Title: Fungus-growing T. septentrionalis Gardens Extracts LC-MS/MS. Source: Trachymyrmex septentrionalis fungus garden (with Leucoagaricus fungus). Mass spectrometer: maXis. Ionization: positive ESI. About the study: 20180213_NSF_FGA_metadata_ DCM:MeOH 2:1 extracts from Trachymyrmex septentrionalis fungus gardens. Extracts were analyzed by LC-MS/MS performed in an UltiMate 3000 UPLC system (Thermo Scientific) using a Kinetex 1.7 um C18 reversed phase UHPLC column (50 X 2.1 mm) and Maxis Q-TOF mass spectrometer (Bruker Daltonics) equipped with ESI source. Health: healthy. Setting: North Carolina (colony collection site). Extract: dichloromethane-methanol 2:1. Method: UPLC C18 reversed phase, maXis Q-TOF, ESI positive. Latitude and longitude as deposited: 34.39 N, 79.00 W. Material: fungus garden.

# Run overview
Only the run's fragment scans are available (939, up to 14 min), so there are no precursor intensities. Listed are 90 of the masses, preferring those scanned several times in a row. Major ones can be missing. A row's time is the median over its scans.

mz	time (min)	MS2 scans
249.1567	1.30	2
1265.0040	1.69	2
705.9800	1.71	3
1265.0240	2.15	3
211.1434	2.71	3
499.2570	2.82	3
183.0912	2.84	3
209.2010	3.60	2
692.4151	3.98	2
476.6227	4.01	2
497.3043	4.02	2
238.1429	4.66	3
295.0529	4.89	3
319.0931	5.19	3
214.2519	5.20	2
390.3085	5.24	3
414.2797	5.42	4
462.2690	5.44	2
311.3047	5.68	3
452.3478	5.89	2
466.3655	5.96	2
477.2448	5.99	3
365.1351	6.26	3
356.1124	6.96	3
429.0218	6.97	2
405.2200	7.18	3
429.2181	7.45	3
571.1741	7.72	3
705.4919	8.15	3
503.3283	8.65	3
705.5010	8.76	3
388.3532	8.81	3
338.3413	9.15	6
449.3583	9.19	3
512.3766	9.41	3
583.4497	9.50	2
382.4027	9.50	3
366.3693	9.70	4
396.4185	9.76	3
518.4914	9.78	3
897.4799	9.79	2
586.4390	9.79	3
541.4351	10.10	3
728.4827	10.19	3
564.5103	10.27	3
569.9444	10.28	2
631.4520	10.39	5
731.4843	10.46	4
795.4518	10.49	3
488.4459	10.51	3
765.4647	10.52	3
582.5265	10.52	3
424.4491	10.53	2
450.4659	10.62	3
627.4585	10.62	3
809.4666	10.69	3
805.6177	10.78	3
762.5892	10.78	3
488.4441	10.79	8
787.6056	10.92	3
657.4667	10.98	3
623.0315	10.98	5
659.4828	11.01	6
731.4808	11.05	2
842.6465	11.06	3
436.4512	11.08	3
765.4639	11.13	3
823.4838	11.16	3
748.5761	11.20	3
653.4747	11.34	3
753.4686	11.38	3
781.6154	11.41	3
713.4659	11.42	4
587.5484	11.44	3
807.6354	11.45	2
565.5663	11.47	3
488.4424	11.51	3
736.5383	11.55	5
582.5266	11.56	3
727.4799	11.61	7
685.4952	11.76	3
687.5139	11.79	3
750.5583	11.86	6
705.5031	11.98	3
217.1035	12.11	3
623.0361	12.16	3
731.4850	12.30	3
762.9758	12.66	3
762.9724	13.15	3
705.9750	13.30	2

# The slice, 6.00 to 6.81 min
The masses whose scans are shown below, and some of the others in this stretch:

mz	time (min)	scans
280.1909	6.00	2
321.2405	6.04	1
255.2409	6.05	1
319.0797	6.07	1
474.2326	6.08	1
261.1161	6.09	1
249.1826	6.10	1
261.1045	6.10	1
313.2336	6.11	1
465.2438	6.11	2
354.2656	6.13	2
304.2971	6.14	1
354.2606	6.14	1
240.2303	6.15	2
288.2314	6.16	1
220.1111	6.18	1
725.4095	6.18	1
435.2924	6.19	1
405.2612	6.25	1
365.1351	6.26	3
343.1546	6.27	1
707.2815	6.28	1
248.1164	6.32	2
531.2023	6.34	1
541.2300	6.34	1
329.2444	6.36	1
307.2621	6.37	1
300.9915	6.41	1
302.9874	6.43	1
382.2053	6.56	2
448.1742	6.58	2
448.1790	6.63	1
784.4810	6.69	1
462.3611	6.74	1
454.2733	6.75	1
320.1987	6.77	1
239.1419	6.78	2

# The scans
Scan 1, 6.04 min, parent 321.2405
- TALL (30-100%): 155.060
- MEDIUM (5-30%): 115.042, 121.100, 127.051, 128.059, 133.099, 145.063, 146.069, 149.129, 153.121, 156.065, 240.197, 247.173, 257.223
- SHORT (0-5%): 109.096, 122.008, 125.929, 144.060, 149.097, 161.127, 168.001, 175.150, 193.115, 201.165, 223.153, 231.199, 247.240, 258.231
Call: Best ion formula, uncertain: C18H34NaO3+. This ion alone may not settle the call. Much of the strong signal is not assigned to this ion.

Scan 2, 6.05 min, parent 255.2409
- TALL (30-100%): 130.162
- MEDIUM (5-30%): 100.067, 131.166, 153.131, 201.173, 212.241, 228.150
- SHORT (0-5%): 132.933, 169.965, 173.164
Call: Best ion formula, uncertain: C15H31N2O+. This scan alone may not settle the call. Much of the strong signal is not assigned to this ion.

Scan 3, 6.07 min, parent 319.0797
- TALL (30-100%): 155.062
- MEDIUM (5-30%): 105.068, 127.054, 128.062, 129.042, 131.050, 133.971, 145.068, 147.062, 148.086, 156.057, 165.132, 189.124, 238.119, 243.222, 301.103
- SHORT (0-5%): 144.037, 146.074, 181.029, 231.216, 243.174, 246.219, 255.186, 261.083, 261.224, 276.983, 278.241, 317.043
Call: Best ion formula, uncertain: C20H15O2S+. This scan alone may not settle the call. Much of the strong signal is not assigned to this ion.

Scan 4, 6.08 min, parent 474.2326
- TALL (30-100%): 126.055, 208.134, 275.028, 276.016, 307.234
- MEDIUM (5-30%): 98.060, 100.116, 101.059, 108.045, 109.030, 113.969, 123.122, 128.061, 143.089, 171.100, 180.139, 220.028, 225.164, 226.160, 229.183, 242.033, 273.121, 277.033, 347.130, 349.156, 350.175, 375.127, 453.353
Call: Best ion formula, uncertain: C22H36NO10+.

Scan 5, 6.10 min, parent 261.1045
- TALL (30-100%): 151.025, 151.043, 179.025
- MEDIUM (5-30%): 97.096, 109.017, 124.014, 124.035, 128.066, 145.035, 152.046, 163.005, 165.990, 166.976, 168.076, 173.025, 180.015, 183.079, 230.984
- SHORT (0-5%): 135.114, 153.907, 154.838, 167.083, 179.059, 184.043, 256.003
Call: Ion formula C14H17N2OS+; adduct and structure open. This scan alone may not settle the call. Much of the strong signal is not assigned to this ion.

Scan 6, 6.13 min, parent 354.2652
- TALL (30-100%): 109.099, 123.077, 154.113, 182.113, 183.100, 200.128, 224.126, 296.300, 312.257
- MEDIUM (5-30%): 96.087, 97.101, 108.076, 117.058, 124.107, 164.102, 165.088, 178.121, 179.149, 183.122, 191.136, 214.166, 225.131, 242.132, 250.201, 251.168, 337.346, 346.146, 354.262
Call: Ion formula C20H36NO4+; adduct and structure open. This scan alone may not settle the call. Much of the strong signal is not assigned to this ion.

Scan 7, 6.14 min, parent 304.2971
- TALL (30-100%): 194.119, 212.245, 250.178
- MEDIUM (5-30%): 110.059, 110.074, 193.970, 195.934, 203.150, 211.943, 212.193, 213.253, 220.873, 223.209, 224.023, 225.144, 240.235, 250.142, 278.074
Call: Best ion formula, uncertain: C21H38N+. This scan alone may not settle the call. Much of the strong signal is not assigned to this ion.

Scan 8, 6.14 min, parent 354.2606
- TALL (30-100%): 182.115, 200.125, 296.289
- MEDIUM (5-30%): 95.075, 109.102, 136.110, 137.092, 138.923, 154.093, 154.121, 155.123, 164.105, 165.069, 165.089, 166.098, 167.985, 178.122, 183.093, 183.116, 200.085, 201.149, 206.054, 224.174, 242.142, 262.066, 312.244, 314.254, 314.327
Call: Ion formula C20H36NO4+; adduct and structure open. This scan alone may not settle the call. Much of the strong signal is not assigned to this ion.

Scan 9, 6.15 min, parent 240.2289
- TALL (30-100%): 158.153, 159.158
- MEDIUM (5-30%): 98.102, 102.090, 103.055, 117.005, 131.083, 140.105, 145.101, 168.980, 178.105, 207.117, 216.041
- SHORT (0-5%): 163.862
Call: Formula: undetermined. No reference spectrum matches.

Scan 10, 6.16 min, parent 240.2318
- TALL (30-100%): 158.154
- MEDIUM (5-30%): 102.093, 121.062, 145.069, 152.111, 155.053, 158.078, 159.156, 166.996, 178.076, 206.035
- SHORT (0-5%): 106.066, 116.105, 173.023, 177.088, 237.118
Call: Likely formula C15H29NO ([M+H]+, ion C15H30NO+).
Peak formulas, by exact mass: 158.154 C9H20NO+ loss of C6H10

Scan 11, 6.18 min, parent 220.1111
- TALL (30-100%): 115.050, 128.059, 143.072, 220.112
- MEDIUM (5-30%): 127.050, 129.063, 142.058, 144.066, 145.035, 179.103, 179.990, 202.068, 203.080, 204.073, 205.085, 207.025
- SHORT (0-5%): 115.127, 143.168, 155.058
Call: Ion formula C16H14N+; adduct and structure open. Much of the strong signal is not assigned to this ion.

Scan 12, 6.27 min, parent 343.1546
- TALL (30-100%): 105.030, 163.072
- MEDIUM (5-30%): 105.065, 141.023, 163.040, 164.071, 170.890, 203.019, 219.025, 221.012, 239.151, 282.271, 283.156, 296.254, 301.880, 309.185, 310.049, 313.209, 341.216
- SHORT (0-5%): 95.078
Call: [M+H]+ of C20H22O5; best candidate, uncertain: Di(propylene glycol) dibenzoate, CC(COCC(C)OC(=O)c1ccccc1)OC(=O)c1ccccc1. Much of the strong signal is not assigned to this ion.

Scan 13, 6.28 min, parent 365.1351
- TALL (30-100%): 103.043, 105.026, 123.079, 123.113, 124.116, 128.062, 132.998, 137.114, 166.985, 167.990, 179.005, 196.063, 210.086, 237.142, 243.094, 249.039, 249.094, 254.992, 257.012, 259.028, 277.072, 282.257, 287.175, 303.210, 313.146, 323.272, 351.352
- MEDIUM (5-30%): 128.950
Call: Comes out with scan 12, and the two masses fit one molecule, C20H22O5, as [M+H]+ there and [M+Na]+ here. The ion is then C20H22NaO5+.

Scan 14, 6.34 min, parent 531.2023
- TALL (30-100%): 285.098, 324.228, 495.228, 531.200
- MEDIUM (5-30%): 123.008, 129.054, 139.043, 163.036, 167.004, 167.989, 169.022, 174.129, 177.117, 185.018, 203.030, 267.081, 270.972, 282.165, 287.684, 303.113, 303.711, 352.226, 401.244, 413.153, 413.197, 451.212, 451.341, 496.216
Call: Neutral losses: HCl to 495.228. By mass alone: 174.129 C12H16N+. Formula: undetermined. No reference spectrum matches.

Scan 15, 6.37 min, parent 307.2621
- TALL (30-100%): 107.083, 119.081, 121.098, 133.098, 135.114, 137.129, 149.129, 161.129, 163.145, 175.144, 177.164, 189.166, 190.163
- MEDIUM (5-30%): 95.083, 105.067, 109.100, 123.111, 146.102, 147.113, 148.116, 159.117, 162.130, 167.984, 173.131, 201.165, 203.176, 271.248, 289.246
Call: Best ion formula, uncertain: C20H35O2+. Much of the strong signal is not assigned to this ion.

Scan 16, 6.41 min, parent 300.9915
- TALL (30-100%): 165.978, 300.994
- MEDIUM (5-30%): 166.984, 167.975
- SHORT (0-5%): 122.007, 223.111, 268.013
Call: Likely formula C14H8N2S3 ([M+H]+, ion C14H9N2S3+). This scan alone may not settle the call.
Peak formulas, by exact mass: 122.007 C6H4NS+ loss of C8H5NS2; 165.978 C7H4NS2+ loss of C7H5NS; 300.994 C14H9N2S3+ (precursor)

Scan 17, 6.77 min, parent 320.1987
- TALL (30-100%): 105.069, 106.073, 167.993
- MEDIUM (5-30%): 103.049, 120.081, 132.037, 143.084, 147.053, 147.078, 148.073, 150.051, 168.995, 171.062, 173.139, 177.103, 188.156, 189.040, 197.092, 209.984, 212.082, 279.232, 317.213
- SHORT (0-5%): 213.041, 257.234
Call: Ion formula C22H26NO+; adduct and structure open. This scan alone may not settle the call. Much of the strong signal is not assigned to this ion.

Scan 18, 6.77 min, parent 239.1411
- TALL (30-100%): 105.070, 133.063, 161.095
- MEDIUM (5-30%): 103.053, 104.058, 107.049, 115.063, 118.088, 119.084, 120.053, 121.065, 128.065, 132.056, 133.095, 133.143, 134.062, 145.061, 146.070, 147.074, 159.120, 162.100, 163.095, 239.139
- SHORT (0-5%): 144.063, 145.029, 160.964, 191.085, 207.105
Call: Best ion formula, uncertain: C17H19O+. This scan alone may not settle the call.

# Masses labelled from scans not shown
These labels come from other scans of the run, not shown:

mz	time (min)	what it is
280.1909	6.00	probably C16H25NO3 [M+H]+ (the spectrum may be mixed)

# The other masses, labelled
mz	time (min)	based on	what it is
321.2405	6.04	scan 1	tentatively C18H34NaO3+ (the spectrum may be mixed)
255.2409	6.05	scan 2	tentatively C15H31N2O+ (the spectrum may be mixed)
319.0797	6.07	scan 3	tentatively C20H15O2S+ (the spectrum may be mixed)
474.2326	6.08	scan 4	tentatively C22H36NO10+
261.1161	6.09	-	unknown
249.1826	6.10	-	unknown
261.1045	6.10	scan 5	probably C14H17N2OS+ (the spectrum may be mixed)
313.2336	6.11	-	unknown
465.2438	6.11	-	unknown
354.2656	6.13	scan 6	probably C20H36NO4+ (the spectrum may be mixed)
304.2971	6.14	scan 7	tentatively C21H38N+ (the spectrum may be mixed)
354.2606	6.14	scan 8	probably C20H36NO4+ (the spectrum may be mixed)
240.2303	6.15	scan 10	probably C15H29NO [M+H]+
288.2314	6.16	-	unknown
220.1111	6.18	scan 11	probably C16H14N+ (the spectrum may be mixed)
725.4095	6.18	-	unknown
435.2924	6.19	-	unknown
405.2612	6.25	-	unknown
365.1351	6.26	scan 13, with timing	probably [M+Na]+ of the molecule that gives 343.1546 (tentatively Di(propylene glycol) dibenzoate), usually a lab contaminant
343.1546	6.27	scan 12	tentatively Di(propylene glycol) dibenzoate, C20H22O5 [M+H]+ (the spectrum may be mixed), usually a lab contaminant
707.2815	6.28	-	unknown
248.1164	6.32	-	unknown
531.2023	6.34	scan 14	unknown
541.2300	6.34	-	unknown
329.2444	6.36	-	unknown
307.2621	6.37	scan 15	tentatively C20H35O2+ (the spectrum may be mixed)
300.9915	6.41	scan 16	probably C14H8N2S3 [M+H]+
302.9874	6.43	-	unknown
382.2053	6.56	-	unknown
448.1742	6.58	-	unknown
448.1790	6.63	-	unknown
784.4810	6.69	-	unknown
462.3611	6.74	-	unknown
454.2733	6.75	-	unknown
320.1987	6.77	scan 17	probably C22H26NO+ (the spectrum may be mixed)
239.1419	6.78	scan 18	tentatively C17H19O+

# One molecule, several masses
- At 6.27 min, 2 masses probably come from one molecule, tentatively Di(propylene glycol) dibenzoate (C20H22O5), usually a lab contaminant: 343.1546 [M+H]+ and 365.1351 [M+Na]+.